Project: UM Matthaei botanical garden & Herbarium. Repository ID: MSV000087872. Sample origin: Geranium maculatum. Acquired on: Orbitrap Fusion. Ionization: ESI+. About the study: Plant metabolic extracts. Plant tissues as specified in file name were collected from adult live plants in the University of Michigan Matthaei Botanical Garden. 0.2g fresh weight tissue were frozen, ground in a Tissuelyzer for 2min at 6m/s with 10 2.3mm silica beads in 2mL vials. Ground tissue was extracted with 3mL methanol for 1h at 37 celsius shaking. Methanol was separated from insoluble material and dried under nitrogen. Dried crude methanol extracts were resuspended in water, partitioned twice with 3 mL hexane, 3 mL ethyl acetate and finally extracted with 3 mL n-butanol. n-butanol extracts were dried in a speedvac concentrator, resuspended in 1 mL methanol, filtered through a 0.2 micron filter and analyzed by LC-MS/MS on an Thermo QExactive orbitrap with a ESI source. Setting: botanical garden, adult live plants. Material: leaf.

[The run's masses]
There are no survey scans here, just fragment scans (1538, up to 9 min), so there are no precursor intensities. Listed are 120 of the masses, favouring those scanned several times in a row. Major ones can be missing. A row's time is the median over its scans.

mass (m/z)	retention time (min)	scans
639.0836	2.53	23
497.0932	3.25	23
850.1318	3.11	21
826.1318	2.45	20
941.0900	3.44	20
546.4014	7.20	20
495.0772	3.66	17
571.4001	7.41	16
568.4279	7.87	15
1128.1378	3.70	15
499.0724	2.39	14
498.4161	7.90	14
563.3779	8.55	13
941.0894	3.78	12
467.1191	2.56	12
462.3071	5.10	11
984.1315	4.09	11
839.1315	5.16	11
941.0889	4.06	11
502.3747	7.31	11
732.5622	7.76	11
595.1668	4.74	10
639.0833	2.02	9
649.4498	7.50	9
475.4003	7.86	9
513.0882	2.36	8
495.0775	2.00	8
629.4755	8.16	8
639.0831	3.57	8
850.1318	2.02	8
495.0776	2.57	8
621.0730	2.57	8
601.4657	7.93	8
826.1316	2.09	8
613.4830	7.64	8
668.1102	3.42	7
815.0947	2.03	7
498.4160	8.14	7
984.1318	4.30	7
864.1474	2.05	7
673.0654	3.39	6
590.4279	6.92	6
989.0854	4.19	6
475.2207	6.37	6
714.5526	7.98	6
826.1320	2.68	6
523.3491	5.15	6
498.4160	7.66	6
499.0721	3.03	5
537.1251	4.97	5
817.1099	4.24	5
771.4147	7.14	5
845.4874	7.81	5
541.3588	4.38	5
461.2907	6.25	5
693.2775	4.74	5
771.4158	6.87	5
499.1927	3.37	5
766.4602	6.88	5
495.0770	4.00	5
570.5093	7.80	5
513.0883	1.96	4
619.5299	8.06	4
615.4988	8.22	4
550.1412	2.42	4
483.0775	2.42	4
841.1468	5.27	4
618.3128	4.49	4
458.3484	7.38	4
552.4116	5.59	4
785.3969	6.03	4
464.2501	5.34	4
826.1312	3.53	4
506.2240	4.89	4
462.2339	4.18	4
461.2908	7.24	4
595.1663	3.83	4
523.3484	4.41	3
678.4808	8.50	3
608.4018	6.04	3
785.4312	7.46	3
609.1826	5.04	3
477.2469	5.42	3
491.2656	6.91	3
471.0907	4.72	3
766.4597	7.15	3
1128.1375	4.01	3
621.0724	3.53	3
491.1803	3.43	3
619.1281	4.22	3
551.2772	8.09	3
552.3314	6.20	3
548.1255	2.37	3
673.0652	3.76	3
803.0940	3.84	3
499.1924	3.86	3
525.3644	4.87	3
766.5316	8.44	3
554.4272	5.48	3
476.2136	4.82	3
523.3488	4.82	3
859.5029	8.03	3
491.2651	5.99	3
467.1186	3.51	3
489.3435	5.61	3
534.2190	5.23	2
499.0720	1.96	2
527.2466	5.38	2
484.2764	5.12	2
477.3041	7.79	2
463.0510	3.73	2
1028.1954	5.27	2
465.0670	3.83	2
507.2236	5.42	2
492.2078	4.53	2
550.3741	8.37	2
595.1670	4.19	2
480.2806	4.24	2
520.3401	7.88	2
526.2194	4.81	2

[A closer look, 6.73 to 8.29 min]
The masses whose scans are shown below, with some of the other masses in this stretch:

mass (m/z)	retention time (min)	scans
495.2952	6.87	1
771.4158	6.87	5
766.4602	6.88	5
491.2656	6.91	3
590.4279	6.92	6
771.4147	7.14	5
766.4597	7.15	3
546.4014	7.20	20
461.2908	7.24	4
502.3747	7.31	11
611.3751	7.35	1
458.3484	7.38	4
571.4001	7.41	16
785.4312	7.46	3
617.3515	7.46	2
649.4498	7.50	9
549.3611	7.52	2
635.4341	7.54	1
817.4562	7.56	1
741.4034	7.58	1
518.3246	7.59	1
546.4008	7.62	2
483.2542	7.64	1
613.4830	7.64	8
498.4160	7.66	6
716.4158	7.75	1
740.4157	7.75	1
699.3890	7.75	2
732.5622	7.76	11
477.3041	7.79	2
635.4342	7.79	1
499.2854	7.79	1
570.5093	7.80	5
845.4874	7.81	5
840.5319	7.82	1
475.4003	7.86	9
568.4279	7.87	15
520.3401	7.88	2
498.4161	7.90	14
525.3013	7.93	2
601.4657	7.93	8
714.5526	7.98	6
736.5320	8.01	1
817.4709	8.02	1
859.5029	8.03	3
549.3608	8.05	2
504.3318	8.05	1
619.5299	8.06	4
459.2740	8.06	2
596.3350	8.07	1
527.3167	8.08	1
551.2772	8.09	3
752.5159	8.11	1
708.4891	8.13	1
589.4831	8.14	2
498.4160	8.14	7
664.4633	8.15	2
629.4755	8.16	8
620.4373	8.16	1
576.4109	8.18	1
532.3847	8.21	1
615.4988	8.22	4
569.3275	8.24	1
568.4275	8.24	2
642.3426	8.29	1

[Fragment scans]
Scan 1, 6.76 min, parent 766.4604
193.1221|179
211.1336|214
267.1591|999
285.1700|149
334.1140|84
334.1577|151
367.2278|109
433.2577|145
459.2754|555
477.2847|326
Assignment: Likely formula C37H64O15 ([M+NH4]+, ion C37H68NO15+). Another ion of the same compound would help confirm this.
Peak formulas, by exact mass:
193.1221 = C12H17O2+
211.1336 = C12H19O3+
267.1591 = C15H23O4+
285.1700 = C15H25O5+
334.1140 = C13H20NO9+
334.1577 = C25H20N+
367.2278 = C24H31O3+

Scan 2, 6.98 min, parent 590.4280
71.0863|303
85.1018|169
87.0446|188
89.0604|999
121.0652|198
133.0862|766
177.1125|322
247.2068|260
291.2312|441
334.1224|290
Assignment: [M+NH4]+ of C31H56O9; a weak lead is CCCCCCCCCc1ccc(OCCOCCOCCOCCOCCOCCOCCOCCO)cc1 or something close to it. Likely class: Phenol ethers.
Peak formulas, by exact mass:
71.0863 = C5H11+
85.1018 = C6H13+
87.0446 = C4H7O2+
121.0652 = C8H9O+
247.2068 = C17H27O+
291.2312 = C19H31O2+
Ranked candidates for C31H56O9 [M+NH4]+:
CCCCCCCCCc1ccc(OCCOCCOCCOCCOCCOCCOCCOCCO)cc1 (42%)
CCCCCCC(C)(C)c1ccc(OCCOCCOCCOCCOCCOCCOCCOCCO)cc1 (7%)
CCC(C)CCC(CC)c1ccc(OCCOCCOCCOCCOCCOCCOCCOCCO)cc1 (3%)
not listed (48%)

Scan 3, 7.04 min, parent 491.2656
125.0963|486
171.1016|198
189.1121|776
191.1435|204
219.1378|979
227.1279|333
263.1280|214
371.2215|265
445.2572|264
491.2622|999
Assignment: Best ion formula, uncertain: C27H39O8+.
Peak formulas, by exact mass:
125.0963 = C8H13O+
171.1016 = C9H15O3+
189.1121 = C9H17O4+
191.1435 = C13H19O+
219.1378 = C14H19O2+
227.1279 = C12H19O4+
263.1280 = C15H19O4+
371.2215 = C23H31O4+
445.2572 = C26H37O6+
491.2622 = precursor

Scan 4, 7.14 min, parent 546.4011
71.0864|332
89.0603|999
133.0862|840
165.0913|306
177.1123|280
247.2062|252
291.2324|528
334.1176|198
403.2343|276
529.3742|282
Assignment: [M+NH4]+ of C29H52O8; a weak lead is CCCCCCCCCc1ccc(OCCOCCOCCOCCOCCOCCOCCO)cc1 or something close to it. Likely class: Benzene and substituted derivatives.
Peak formulas, by exact mass:
71.0864 = C5H11+
165.0913 = C10H13O2+
247.2062 = C17H27O+
291.2324 = C19H31O2+
403.2343 = C20H35O8+
529.3742 = C29H53O8+
Ranked candidates for C29H52O8 [M+NH4]+:
CCCCCCCCCc1ccc(OCCOCCOCCOCCOCCOCCOCCO)cc1 (22%)
CCCCCCC(C)(C)c1ccc(OCCOCCOCCOCCOCCOCCOCCO)cc1 (18%)
not listed (60%)

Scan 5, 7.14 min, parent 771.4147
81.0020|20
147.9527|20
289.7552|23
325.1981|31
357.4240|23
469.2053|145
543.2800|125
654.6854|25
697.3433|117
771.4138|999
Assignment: Likely formula C37H64O15 ([M+Na]+, ion C37H64NaO15+).
Peak formulas, by exact mass:
325.1981 = C16H30NaO5+
697.3433 = C33H54NaO14+
771.4138 = precursor

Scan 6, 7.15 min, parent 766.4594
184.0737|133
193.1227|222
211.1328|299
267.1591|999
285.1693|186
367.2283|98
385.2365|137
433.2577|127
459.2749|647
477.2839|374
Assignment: Comes out with scan 5, and the two masses fit one molecule, C37H64O15, as [M+Na]+ there and [M+NH4]+ here. So this ion is probably C37H68NO15+.
Peak formulas, by exact mass:
193.1227 = C12H17O2+
211.1328 = C12H19O3+
267.1591 = C15H23O4+
285.1693 = C15H25O5+
367.2283 = C24H31O3+
385.2365 = C24H33O4+

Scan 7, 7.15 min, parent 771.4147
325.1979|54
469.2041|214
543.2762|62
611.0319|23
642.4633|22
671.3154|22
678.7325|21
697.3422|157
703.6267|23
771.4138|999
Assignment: Likely formula C37H64O15 ([M+Na]+, ion C37H64NaO15+). A better scan would help confirm this.
Peak formulas, by exact mass:
325.1979 = C16H30NaO5+
469.2041 = C21H34NaO10+
543.2762 = C25H44NaO11+
697.3422 = C33H54NaO14+
771.4138 = precursor

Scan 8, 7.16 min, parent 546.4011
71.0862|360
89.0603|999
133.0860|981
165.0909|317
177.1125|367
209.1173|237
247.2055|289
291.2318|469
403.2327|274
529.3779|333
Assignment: [M+NH4]+ of C29H52O8; a weak lead is CCCCCCCCCc1ccc(OCCOCCOCCOCCOCCOCCOCCO)cc1 or something close to it. Likely class: Benzene and substituted derivatives.
Peak formulas, by exact mass:
71.0862 = C5H11+
165.0909 = C10H13O2+
209.1173 = C12H17O3+
247.2055 = C17H27O+
291.2318 = C19H31O2+
403.2327 = C20H35O8+
Ranked candidates for C29H52O8 [M+NH4]+:
CCCCCCCCCc1ccc(OCCOCCOCCOCCOCCOCCOCCO)cc1 (21%)
CCCCCCC(C)(C)c1ccc(OCCOCCOCCOCCOCCOCCOCCO)cc1 (18%)
not listed (61%)

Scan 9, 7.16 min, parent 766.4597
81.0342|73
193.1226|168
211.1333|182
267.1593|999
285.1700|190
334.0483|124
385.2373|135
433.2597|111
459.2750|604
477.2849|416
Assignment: Comes out with scan 5, and the two masses fit one molecule, C37H64O15, as [M+Na]+ there and [M+NH4]+ here. So this ion is probably C37H68NO15+.
Peak formulas, by exact mass:
81.0342 = C5H5O+
193.1226 = C12H17O2+
211.1333 = C12H19O3+
267.1593 = C15H23O4+
285.1700 = C15H25O5+
334.0483 = C19H10O6+•
385.2373 = C24H33O4+

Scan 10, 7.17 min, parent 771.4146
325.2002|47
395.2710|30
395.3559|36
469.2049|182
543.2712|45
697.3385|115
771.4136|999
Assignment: Likely formula C37H64O15 ([M+Na]+, ion C37H64NaO15+). A better scan would help confirm this.
Peak formulas, by exact mass:
697.3385 = C33H54NaO14+
771.4136 = precursor

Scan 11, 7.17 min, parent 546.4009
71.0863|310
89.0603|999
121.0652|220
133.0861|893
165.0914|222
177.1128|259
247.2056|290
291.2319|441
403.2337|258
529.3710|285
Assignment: [M+NH4]+ of C29H52O8; a weak lead is CCCCCCCCCc1ccc(OCCOCCOCCOCCOCCOCCOCCO)cc1 or something close to it.
Peak formulas, by exact mass:
71.0863 = C5H11+
121.0652 = C8H9O+
165.0914 = C10H13O2+
247.2056 = C17H27O+
291.2319 = C19H31O2+
403.2337 = C20H35O8+
Ranked candidates for C29H52O8 [M+NH4]+:
CCCCCCCCCc1ccc(OCCOCCOCCOCCOCCOCCOCCO)cc1 (22%)
CCCCCCC(C)(C)c1ccc(OCCOCCOCCOCCOCCOCCOCCO)cc1 (18%)
not listed (60%)

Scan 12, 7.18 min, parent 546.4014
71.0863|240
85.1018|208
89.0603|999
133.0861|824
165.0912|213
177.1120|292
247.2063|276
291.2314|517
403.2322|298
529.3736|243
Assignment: [M+NH4]+ of C29H52O8; a weak lead is CCCCCCCCCc1ccc(OCCOCCOCCOCCOCCOCCOCCO)cc1 or something close to it. Likely class: Benzene and substituted derivatives.
Peak formulas, by exact mass:
71.0863 = C5H11+
85.1018 = C6H13+
165.0912 = C10H13O2+
247.2063 = C17H27O+
291.2314 = C19H31O2+
403.2322 = C20H35O8+
529.3736 = C29H53O8+
Ranked candidates for C29H52O8 [M+NH4]+:
CCCCCCCCCc1ccc(OCCOCCOCCOCCOCCOCCOCCO)cc1 (21%)
CCCCCCC(C)(C)c1ccc(OCCOCCOCCOCCOCCOCCOCCO)cc1 (18%)
not listed (61%)

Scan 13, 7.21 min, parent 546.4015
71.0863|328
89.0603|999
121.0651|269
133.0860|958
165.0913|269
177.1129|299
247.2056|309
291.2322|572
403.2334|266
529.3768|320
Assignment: [M+NH4]+ of C29H52O8; a weak lead is CCCCCCCCCc1ccc(OCCOCCOCCOCCOCCOCCOCCO)cc1 or something close to it. Likely class: Benzene and substituted derivatives.
Peak formulas, by exact mass:
71.0863 = C5H11+
121.0651 = C8H9O+
165.0913 = C10H13O2+
247.2056 = C17H27O+
291.2322 = C19H31O2+
403.2334 = C20H35O8+
529.3768 = C29H53O8+
Ranked candidates for C29H52O8 [M+NH4]+:
CCCCCCCCCc1ccc(OCCOCCOCCOCCOCCOCCOCCO)cc1 (21%)
CCCCCCC(C)(C)c1ccc(OCCOCCOCCOCCOCCOCCOCCO)cc1 (18%)
not listed (61%)

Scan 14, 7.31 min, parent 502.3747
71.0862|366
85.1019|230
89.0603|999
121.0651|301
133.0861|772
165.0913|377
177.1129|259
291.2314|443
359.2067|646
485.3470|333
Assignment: Likely formula C27H48O7 ([M+NH4]+, ion C27H52NO7+).
Peak formulas, by exact mass:
71.0862 = C5H11+
85.1019 = C6H13+
121.0651 = C8H9O+
165.0913 = C10H13O2+
359.2067 = C18H31O7+
485.3470 = C27H49O7+
Ranked candidates for C27H48O7 [M+NH4]+:
CCCCCCC(C)(C)c1ccc(OCCOCCOCCOCCOCCOCCO)cc1 (21%)
CCCCCCCCCc1ccc(OCCOCCOCCOCCOCCOCCO)cc1 (14%)
not listed (65%)

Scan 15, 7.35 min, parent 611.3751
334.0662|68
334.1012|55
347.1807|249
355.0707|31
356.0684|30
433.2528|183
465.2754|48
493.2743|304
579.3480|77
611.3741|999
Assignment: Best ion formula, uncertain: C31H56NaO10+. Another ion of the same compound would help confirm this.

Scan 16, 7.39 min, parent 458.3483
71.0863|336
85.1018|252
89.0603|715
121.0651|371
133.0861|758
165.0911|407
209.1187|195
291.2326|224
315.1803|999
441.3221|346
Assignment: Likely formula C25H44O6 ([M+NH4]+, ion C25H48NO6+). Likely class: Benzene and substituted derivatives.
Peak formulas, by exact mass:
71.0863 = C5H11+
85.1018 = C6H13+
121.0651 = C8H9O+
165.0911 = C10H13O2+
315.1803 = C16H27O6+
441.3221 = C25H45O6+
Ranked candidates for C25H44O6 [M+NH4]+:
CCCCCCC(C)(C)c1ccc(OCCOCCOCCOCCOCCO)cc1 (28%)
CCCCCCCCCc1ccc(OCCOCCOCCOCCOCCO)cc1 (14%)
not listed (58%)

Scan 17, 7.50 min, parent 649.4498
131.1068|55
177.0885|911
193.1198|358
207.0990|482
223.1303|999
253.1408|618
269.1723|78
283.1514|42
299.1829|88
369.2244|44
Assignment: Low-mass fragments fit 131.1068 C7H15O2+. Formula candidates: C32H66NaO11+ 0.18. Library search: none.

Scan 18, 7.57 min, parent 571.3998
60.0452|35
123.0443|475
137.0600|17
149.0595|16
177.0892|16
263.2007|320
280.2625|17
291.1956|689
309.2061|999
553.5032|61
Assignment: Likely formula C35H54O6 ([M+H]+, ion C35H55O6+). Likely class: Benzene and substituted derivatives.
Peak formulas, by exact mass:
123.0443 = C7H7O2+
263.2007 = C17H27O2+
291.1956 = C18H27O3+
309.2061 = C18H29O4+
Ranked candidates for C35H54O6 [M+H]+:
CCCCCCCCCCCc1cc(O)cc(O)c1C(=O)OC(CCC)CCCCCCCc1cc(O)cc(O)c1 (43%)
not listed (57%)

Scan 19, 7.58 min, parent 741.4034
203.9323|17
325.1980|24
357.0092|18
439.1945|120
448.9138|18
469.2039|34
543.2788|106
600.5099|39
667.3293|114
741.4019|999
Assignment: Formula candidates: C36H62NaO14+ 0.34. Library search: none.

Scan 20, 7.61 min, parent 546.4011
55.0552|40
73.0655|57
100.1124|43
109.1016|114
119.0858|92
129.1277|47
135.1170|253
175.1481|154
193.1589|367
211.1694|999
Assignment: Best ion formula, uncertain: C29H56NO8+. A better scan would help confirm this.
Peak formulas, by exact mass:
55.0552 = C4H7+
73.0655 = C4H9O+
109.1016 = C8H13+
119.0858 = C9H11+
129.1277 = C8H17O+
135.1170 = C10H15+
175.1481 = C13H19+
193.1589 = C13H21O+
211.1694 = C13H23O2+
Ranked candidates for C29H52O8 [M+NH4]+:
CCCCCCCCCc1ccc(OCCOCCOCCOCCOCCOCCOCCO)cc1 (24%)
CCCCCCC(C)(C)c1ccc(OCCOCCOCCOCCOCCOCCOCCO)cc1 (5%)
not listed (71%)

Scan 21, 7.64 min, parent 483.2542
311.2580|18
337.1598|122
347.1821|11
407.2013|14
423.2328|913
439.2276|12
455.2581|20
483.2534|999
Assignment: Losses from the precursor: C2H4O2 to 423.2328. Formula candidates: C20H39N2O11+ 0.43. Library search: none.

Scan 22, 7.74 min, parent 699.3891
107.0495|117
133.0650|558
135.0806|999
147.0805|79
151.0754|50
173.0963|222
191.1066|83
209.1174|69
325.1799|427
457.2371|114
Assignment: [M+H]+ of C43H54O8; a weak lead is CCCCOCC(O)COc1ccc(C(C)(C)c2ccc(OCC(O)COc3ccc(C(C)(C)c4ccc(OCC5CO5)cc4)cc3)cc2)cc1 or something close to it. Likely class: Benzene and substituted derivatives.
Peak formulas, by exact mass:
107.0495 = C7H7O+
133.0650 = C9H9O+
135.0806 = C9H11O+
147.0805 = C10H11O+
151.0754 = C9H11O2+
173.0963 = C12H13O+
191.1066 = C12H15O2+
209.1174 = C12H17O3+
325.1799 = C21H25O3+
457.2371 = C30H33O4+
Ranked candidates for C43H54O8 [M+H]+:
CCCCOCC(O)COc1ccc(C(C)(C)c2ccc(OCC(O)COc3ccc(C(C)(C)c4ccc(OCC5CO5)cc4)cc3)cc2)cc1 (40%)
CC(C)COCC(O)COc1ccc(C(C)(C)c2ccc(OCC(O)COc3ccc(C(C)(C)c4ccc(OCC5CO5)cc4)cc3)cc2)cc1 (12%)
not listed (48%)

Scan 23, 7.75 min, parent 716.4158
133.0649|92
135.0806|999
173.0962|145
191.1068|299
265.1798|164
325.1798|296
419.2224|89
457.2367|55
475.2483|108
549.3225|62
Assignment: Comes out with scan 22, and the two masses fit one molecule, C43H54O8, as [M+H]+ there and [M+NH4]+ here. [M+NH4]+ of C43H54O8; a weak lead is CCCCOCC(O)COc1ccc(C(C)(C)c2ccc(OCC(O)COc3ccc(C(C)(C)c4ccc(OCC5CO5)cc4)cc3)cc2)cc1 or something close to it.
Peak formulas, by exact mass:
133.0649 = C9H9O+
135.0806 = C9H11O+
173.0962 = C12H13O+
191.1068 = C12H15O2+
265.1798 = C16H25O3+
325.1798 = C21H25O3+
419.2224 = C27H31O4+
457.2367 = C30H33O4+
475.2483 = C30H35O5+
549.3225 = C34H45O6+
Ranked candidates for C43H54O8 [M+NH4]+:
CCCCOCC(O)COc1ccc(C(C)(C)c2ccc(OCC(O)COc3ccc(C(C)(C)c4ccc(OCC5CO5)cc4)cc3)cc2)cc1 (37%)
CC(C)COCC(O)COc1ccc(C(C)(C)c2ccc(OCC(O)COc3ccc(C(C)(C)c4ccc(OCC5CO5)cc4)cc3)cc2)cc1 (15%)
not listed (48%)

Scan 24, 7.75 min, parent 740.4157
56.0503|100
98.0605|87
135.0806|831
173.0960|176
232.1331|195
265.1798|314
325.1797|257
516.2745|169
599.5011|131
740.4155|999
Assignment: Best ion formula, uncertain: C45H58NO8+.
Peak formulas, by exact mass:
56.0503 = C3H6N+
98.0605 = C5H8NO+
135.0806 = C9H11O+
173.0960 = C12H13O+
232.1331 = C14H18NO2+
265.1798 = C16H25O3+
325.1797 = C21H25O3+
516.2745 = C32H38NO5+
740.4155 = precursor

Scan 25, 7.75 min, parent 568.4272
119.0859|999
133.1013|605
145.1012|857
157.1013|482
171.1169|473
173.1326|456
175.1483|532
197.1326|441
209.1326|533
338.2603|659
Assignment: Low-mass fragments fit 173.1326 C13H17+, 171.1169 C13H15+, 157.1013 C12H13+, 145.1012 C11H13+, 133.1013 C10H13+, 119.0859 C9H11+. Formula candidates: C36H59NO2P+ 0.12. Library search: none.

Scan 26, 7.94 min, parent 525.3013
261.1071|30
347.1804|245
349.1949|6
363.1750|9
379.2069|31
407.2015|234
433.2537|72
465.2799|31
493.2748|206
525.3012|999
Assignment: Losses from the precursor: CH4O to 493.2748, C2H4O2 to 465.2799. Formula candidates: C23H45N2O11+ 0.34; C35H41O4+ 0.19. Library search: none.

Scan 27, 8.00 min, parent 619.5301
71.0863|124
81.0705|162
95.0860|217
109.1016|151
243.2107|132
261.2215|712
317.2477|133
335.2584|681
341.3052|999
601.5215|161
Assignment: Likely formula C39H70O5 ([M+H]+, ion C39H71O5+). Likely class: Glycerolipids.
Peak formulas, by exact mass:
71.0863 = C5H11+
81.0705 = C6H9+
95.0860 = C7H11+
109.1016 = C8H13+
243.2107 = C18H27+
261.2215 = C18H29O+
317.2477 = C21H33O2+
335.2584 = C21H35O3+
341.3052 = C21H41O3+
601.5215 = C39H69O4+

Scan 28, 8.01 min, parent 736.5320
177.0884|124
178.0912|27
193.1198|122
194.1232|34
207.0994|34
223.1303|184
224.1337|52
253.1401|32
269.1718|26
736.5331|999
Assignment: A weak lead: HexCer 34:2;O3, C40H75NO9, [M+Na]+. Another ion of the same compound would help confirm this.
Peak formulas, by exact mass:
177.0884 = C9H14NaO2+
193.1198 = C10H18NaO2+
207.0994 = C10H16NaO3+
223.1303 = C11H20NaO3+
253.1401 = C12H22NaO4+
269.1718 = C13H26NaO4+
736.5331 = precursor

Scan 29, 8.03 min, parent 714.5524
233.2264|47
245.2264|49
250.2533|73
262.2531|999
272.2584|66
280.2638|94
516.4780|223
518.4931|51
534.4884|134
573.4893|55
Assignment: Elutes with scan 28, and the two masses fit one molecule, C40H75NO9, as [M+Na]+ there and [M+H]+ here. A weak lead: HexCer 34:2;O3, C40H75NO9, [M+H]+.
Peak formulas, by exact mass:
233.2264 = C17H29+
245.2264 = C18H29+
250.2533 = C17H32N+
262.2531 = C18H32N+
272.2584 = C16H34NO2+
280.2638 = C18H34NO+
516.4780 = C34H62NO2+
518.4931 = C34H64NO2+
534.4884 = C34H64NO3+
573.4893 = C37H65O4+

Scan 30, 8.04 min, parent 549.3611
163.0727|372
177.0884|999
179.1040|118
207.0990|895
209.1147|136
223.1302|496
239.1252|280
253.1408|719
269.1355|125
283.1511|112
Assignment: Formula candidates: C26H54NaO10+ 0.13. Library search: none.

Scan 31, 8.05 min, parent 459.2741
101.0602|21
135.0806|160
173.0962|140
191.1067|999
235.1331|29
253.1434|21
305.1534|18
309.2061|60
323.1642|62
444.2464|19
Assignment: Likely CCCCOCCOCC(O)COc1ccc(C(C)(C)c2ccc(OCC3CO3)cc2)cc1 (C27H38O6, [M+H]+). Likely class: Benzene and substituted derivatives.
Peak formulas, by exact mass:
135.0806 = C9H11O+
173.0962 = C12H13O+
191.1067 = C12H15O2+
309.2061 = C18H29O4+
Ranked candidates for C27H38O6 [M+H]+:
CCCCOCCOCC(O)COc1ccc(C(C)(C)c2ccc(OCC3CO3)cc2)cc1 (70%)
not listed (30%)

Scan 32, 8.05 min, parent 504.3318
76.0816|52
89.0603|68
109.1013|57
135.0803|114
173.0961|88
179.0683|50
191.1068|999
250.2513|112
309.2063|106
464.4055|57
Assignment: Best ion formula, uncertain: C29H46NO6+.
Peak formulas, by exact mass:
109.1013 = C8H13+
135.0803 = C9H11O+
173.0961 = C12H13O+
191.1068 = C12H15O2+
309.2063 = C18H29O4+

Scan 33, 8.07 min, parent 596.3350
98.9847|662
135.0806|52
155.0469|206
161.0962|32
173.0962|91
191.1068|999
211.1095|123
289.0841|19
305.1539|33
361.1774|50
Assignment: Likely formula C31H47O8P ([M+NH4]+, ion C31H51NO8P+).
Peak formulas, by exact mass:
98.9847 = H4O4P+
135.0806 = C9H11O+
155.0469 = C4H12O4P+
173.0962 = C12H13O+
191.1068 = C12H15O2+
211.1095 = C8H20O4P+
361.1774 = C17H30O6P+

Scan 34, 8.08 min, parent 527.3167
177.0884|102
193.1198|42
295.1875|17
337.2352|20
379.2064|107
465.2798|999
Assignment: Formula candidates: C30H48NaO4S+ 0.15. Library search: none.

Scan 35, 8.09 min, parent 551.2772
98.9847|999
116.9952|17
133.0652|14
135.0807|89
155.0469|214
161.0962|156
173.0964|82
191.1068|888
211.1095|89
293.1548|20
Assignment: Composition C29H44O8P+; not identified further.
Peak formulas, by exact mass:
98.9847 = H4O4P+
135.0807 = C9H11O+
155.0469 = C4H12O4P+
161.0962 = C11H13O+
173.0964 = C12H13O+
191.1068 = C12H15O2+
211.1095 = C8H20O4P+

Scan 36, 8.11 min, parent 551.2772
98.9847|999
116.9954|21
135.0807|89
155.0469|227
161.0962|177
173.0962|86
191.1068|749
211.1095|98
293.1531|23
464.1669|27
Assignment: Composition C29H44O8P+; not identified further.
Peak formulas, by exact mass:
98.9847 = H4O4P+
135.0807 = C9H11O+
155.0469 = C4H12O4P+
161.0962 = C11H13O+
173.0962 = C12H13O+
191.1068 = C12H15O2+
211.1095 = C8H20O4P+

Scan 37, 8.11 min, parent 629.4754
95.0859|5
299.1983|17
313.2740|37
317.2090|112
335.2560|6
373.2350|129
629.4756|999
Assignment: Best ion formula, uncertain: C37H66NaO6+.
Peak formulas, by exact mass:
95.0859 = C7H11+
299.1983 = C18H28NaO2+
313.2740 = C19H37O3+
317.2090 = C18H30NaO3+
335.2560 = C19H36NaO3+
373.2350 = C21H34NaO4+
629.4756 = precursor

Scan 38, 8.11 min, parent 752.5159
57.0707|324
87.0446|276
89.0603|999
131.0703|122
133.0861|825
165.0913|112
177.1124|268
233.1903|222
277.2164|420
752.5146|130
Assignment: Likely CC(C)(C)CC(C)(C)c1ccc(OCCOCCOCCOCCOCCOCCOCCOCCOCCOCCOCCOCCO)cc1 (C38H70O13, [M+NH4]+). Likely class: Benzene and substituted derivatives.
Peak formulas, by exact mass:
57.0707 = C4H9+
87.0446 = C4H7O2+
89.0603 = C4H9O2+
131.0703 = C6H11O3+
133.0861 = C6H13O3+
165.0913 = C10H13O2+
177.1124 = C8H17O4+
233.1903 = C16H25O+
277.2164 = C18H29O2+
752.5146 = precursor
Ranked candidates for C38H70O13 [M+NH4]+:
CC(C)(C)CC(C)(C)c1ccc(OCCOCCOCCOCCOCCOCCOCCOCCOCCOCCOCCOCCO)cc1 (73%)
CCCCCCCCc1ccc(OCCOCCOCCOCCOCCOCCOCCOCCOCCOCCOCCOCCO)cc1 (4%)
not listed (23%)

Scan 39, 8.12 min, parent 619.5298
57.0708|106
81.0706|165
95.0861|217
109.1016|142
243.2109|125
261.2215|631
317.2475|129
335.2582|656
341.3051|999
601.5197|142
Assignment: Likely formula C39H70O5 ([M+H]+, ion C39H71O5+).
Peak formulas, by exact mass:
57.0708 = C4H9+
81.0706 = C6H9+
95.0861 = C7H11+
109.1016 = C8H13+
243.2109 = C18H27+
261.2215 = C18H29O+
317.2475 = C21H33O2+
335.2582 = C21H35O3+
341.3051 = C21H41O3+
601.5197 = C39H69O4+

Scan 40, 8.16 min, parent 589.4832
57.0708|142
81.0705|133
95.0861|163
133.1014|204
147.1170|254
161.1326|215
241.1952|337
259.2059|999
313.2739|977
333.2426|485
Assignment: Likely formula C37H64O5 ([M+H]+, ion C37H65O5+). Likely class: Glycerolipids.
Peak formulas, by exact mass:
57.0708 = C4H9+
81.0705 = C6H9+
95.0861 = C7H11+
133.1014 = C10H13+
147.1170 = C11H15+
161.1326 = C12H17+
241.1952 = C18H25+
259.2059 = C18H27O+
313.2739 = C19H37O3+
333.2426 = C21H33O3+

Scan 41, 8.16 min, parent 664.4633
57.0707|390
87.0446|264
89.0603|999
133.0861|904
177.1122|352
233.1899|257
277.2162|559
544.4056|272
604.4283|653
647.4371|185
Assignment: Likely formula C34H62O11 ([M+NH4]+, ion C34H66NO11+).
Peak formulas, by exact mass:
57.0707 = C4H9+
87.0446 = C4H7O2+
89.0603 = C4H9O2+
133.0861 = C6H13O3+
177.1122 = C8H17O4+
233.1899 = C16H25O+
277.2162 = C18H29O2+
647.4371 = C34H63O11+
Ranked candidates for C34H62O11 [M+NH4]+:
Oxtoxynol-10, CC(C)(C)CC(C)(C)c1ccc(OCCOCCOCCOCCOCCOCCOCCOCCOCCOCCO)cc1 (48%)
CCCCCCCCc1ccc(OCCOCCOCCOCCOCCOCCOCCOCCOCCOCCO)cc1 (10%)
not listed (42%)

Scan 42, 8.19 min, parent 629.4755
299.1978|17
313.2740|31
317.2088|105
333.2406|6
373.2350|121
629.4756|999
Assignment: Composition C37H66NaO6+; not identified further.
Peak formulas, by exact mass:
299.1978 = C18H28NaO2+
313.2740 = C19H37O3+
317.2088 = C18H30NaO3+
333.2406 = C19H34NaO3+
373.2350 = C21H34NaO4+
629.4756 = precursor

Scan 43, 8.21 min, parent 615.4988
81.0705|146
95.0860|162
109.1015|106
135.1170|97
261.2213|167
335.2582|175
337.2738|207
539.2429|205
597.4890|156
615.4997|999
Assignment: Likely formula C39H66O5 ([M+H]+, ion C39H67O5+). Likely class: Glycerolipids.
Peak formulas, by exact mass:
81.0705 = C6H9+
95.0860 = C7H11+
109.1015 = C8H13+
135.1170 = C10H15+
261.2213 = C18H29O+
335.2582 = C21H35O3+
337.2738 = C21H37O3+
597.4890 = C39H65O4+
615.4997 = precursor

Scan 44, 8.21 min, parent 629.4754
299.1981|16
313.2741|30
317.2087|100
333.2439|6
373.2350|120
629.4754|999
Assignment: Composition C37H66NaO6+; not identified further.
Peak formulas, by exact mass:
299.1981 = C18H28NaO2+
313.2741 = C19H37O3+
317.2087 = C18H30NaO3+
333.2439 = C21H33O3+
373.2350 = C21H34NaO4+
629.4754 = precursor

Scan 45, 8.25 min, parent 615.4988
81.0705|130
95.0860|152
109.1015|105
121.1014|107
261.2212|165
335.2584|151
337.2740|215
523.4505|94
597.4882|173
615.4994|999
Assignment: Likely formula C39H66O5 ([M+H]+, ion C39H67O5+). Likely class: Glycerolipids.
Peak formulas, by exact mass:
81.0705 = C6H9+
95.0860 = C7H11+
109.1015 = C8H13+
121.1014 = C9H13+
261.2212 = C18H29O+
335.2584 = C21H35O3+
337.2740 = C21H37O3+
523.4505 = C36H59O2+
597.4882 = C39H65O4+
615.4994 = precursor

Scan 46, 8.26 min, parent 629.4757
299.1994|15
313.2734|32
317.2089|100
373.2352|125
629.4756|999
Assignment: Composition C37H66NaO6+; not identified further.
Peak formulas, by exact mass:
313.2734 = C19H37O3+
317.2089 = C18H30NaO3+
373.2352 = C21H34NaO4+
629.4756 = precursor

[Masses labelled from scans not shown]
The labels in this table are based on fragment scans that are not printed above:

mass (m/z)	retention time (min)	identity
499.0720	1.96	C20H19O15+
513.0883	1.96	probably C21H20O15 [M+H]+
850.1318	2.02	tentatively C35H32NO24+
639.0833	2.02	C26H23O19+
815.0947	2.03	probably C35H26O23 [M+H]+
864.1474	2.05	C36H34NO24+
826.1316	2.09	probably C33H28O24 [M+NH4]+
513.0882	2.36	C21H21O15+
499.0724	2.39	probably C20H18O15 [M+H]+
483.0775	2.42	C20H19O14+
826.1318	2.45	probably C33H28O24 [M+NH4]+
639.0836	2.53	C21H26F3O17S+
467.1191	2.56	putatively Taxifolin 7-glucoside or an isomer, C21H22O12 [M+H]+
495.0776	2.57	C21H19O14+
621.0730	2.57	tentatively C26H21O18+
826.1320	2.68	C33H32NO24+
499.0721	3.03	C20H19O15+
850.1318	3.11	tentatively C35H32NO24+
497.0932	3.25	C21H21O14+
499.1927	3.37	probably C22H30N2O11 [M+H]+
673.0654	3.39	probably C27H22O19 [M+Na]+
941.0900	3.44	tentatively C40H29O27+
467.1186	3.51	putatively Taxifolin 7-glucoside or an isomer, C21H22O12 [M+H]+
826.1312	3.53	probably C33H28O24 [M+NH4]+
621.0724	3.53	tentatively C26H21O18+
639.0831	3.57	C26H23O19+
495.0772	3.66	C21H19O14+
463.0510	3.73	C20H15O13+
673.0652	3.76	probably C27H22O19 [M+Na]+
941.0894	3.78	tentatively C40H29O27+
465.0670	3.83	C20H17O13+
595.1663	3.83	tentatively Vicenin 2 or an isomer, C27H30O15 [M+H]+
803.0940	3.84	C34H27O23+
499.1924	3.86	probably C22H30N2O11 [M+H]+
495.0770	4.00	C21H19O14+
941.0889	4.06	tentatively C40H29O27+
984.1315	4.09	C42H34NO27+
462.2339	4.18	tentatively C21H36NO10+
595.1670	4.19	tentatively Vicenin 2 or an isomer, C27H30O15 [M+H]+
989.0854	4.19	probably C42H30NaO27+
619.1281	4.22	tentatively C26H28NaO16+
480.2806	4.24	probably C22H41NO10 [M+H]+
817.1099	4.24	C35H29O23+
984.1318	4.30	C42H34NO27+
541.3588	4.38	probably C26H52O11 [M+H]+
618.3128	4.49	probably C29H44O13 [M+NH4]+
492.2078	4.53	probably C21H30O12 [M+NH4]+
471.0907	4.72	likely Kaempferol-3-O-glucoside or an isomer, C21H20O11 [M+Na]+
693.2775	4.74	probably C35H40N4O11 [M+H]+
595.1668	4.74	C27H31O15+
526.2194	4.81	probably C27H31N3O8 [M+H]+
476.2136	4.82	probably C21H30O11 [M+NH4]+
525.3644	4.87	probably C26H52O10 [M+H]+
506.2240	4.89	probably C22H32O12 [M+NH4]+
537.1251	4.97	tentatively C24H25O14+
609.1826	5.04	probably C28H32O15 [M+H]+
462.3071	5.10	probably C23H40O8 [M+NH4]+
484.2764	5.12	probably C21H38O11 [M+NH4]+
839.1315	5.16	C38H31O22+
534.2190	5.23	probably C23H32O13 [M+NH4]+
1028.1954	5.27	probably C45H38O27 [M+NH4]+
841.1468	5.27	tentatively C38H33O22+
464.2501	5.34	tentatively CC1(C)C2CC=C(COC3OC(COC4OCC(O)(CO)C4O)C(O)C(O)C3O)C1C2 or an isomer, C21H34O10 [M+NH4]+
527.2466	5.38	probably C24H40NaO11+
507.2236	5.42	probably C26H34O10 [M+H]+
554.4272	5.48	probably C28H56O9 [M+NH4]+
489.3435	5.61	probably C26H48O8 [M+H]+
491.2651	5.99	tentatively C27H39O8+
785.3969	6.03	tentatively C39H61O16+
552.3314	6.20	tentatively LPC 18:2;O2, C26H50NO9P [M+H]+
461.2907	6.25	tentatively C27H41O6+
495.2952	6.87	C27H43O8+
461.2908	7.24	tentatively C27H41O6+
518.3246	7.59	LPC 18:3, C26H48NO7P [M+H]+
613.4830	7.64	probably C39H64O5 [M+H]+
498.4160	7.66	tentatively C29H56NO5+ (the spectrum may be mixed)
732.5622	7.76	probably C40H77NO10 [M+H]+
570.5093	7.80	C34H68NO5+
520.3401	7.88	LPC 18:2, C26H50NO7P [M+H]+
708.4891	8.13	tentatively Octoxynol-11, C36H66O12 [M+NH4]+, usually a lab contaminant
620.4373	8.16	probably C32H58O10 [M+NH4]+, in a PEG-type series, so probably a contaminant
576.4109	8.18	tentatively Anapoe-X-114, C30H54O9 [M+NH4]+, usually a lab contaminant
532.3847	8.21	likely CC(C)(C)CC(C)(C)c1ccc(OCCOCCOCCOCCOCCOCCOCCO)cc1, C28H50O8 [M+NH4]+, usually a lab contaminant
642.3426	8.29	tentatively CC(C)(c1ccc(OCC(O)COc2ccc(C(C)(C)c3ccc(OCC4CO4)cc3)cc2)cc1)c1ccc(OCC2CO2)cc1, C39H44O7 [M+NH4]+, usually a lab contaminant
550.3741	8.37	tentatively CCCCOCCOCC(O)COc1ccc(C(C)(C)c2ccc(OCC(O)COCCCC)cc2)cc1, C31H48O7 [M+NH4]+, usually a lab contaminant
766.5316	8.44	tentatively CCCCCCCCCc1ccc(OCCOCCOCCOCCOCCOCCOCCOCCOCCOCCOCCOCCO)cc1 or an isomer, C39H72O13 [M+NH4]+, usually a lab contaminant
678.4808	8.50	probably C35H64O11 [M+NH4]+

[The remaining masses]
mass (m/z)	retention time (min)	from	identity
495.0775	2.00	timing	probably [M+H-H2O]+ of the molecule that gives 513.0883 (C21H20O15)
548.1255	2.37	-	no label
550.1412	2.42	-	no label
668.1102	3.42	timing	probably [M+NH4]+ of the molecule that gives 673.0654 (C27H22O19)
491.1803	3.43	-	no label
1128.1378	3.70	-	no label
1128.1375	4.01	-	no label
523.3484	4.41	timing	probably [M+H-H2O]+ of the molecule that gives 541.3588 (C26H52O11)
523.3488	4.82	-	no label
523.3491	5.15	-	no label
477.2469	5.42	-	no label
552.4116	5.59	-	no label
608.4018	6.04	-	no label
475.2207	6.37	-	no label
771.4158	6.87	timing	probably [M+Na]+ of the molecule that gives 766.4602 (C37H64O15)
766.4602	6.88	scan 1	probably C37H64O15 [M+NH4]+
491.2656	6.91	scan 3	tentatively C27H39O8+
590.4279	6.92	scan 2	tentatively CCCCCCCCCc1ccc(OCCOCCOCCOCCOCCOCCOCCOCCO)cc1 or an isomer, C31H56O9 [M+NH4]+, usually a lab contaminant
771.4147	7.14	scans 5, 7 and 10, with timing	probably [M+Na]+ of the molecule that gives 766.4597 (C37H64O15)
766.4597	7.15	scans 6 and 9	probably C37H64O15 [M+NH4]+
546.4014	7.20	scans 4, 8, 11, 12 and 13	tentatively CCCCCCCCCc1ccc(OCCOCCOCCOCCOCCOCCOCCO)cc1 or an isomer, C29H52O8 [M+NH4]+, usually a lab contaminant
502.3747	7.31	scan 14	probably C27H48O7 [M+NH4]+
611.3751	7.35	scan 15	tentatively C31H56NaO10+
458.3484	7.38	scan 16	probably C25H44O6 [M+NH4]+
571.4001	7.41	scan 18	probably C35H54O6 [M+H]+
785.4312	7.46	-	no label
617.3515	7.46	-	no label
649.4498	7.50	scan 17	no label
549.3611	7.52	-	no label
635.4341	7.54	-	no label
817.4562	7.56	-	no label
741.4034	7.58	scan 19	no label
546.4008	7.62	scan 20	tentatively C29H56NO8+
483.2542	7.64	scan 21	no label
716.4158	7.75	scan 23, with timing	probably [M+NH4]+ of the molecule that gives 699.3890 (C43H54O8)
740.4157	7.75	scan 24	tentatively C45H58NO8+
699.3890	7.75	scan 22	tentatively CCCCOCC(O)COc1ccc(C(C)(C)c2ccc(OCC(O)COc3ccc(C(C)(C)c4ccc(OCC5CO5)cc4)cc3)cc2)cc1 or an isomer, C43H54O8 [M+H]+
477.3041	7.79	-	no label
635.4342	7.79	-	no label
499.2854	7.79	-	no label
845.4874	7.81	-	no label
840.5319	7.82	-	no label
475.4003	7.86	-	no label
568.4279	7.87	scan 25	no label
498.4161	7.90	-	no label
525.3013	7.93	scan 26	no label
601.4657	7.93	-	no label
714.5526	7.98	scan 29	tentatively HexCer 34:2;O3, C40H75NO9 [M+H]+
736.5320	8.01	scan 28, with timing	probably [M+Na]+ of the molecule that gives 714.5526 (tentatively HexCer 34:2;O3)
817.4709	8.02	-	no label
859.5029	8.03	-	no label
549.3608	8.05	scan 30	no label
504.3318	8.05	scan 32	tentatively C29H46NO6+
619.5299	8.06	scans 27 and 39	probably C39H70O5 [M+H]+
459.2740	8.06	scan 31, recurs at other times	likely CCCCOCCOCC(O)COc1ccc(C(C)(C)c2ccc(OCC3CO3)cc2)cc1, C27H38O6 [M+H]+, usually a lab contaminant (perhaps background, or a peak's tail)
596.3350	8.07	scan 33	probably C31H47O8P [M+NH4]+
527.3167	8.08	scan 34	no label
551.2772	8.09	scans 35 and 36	C29H44O8P+
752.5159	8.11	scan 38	likely CC(C)(C)CC(C)(C)c1ccc(OCCOCCOCCOCCOCCOCCOCCOCCOCCOCCOCCOCCO)cc1, C38H70O13 [M+NH4]+, usually a lab contaminant
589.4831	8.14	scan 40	probably C37H64O5 [M+H]+
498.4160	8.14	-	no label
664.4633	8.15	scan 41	probably C34H62O11 [M+NH4]+, in a PEG-type series, so probably a contaminant
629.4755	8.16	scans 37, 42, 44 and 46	tentatively C37H66NaO6+
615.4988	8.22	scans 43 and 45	probably C39H66O5 [M+H]+
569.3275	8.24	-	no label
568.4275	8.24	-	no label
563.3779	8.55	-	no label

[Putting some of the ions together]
- At 1.96 min, 2 masses probably come from one molecule, C21H20O15: 513.0883 [M+H]+ and 495.0775 [M+H-H2O]+.
- At 3.39 min, 2 masses probably come from one molecule, C27H22O19: 673.0654 [M+Na]+ and 668.1102 [M+NH4]+.
- At 4.38 min, 2 masses probably come from one molecule, C26H52O11: 541.3588 [M+H]+ and 523.3484 [M+H-H2O]+.
- At 6.88 min, 2 masses probably come from one molecule, C37H64O15: 766.4602 [M+NH4]+ and 771.4158 [M+Na]+.
- At 7.15 min, 2 masses probably come from one molecule, C37H64O15: 766.4597 [M+NH4]+ and 771.4147 [M+Na]+.
- At 7.75 min, 2 masses probably come from one molecule, tentatively CCCCOCC(O)COc1ccc(C(C)(C)c2ccc(OCC(O)COc3ccc(C(C)(C)c4ccc(OCC5CO5)cc4)cc3)cc2)cc1 or an isomer (C43H54O8): 699.3890 [M+H]+ and 716.4158 [M+NH4]+.
- At 7.98 min, 2 masses probably come from one molecule, tentatively HexCer 34:2;O3 (C40H75NO9): 714.5526 [M+H]+ and 736.5320 [M+Na]+.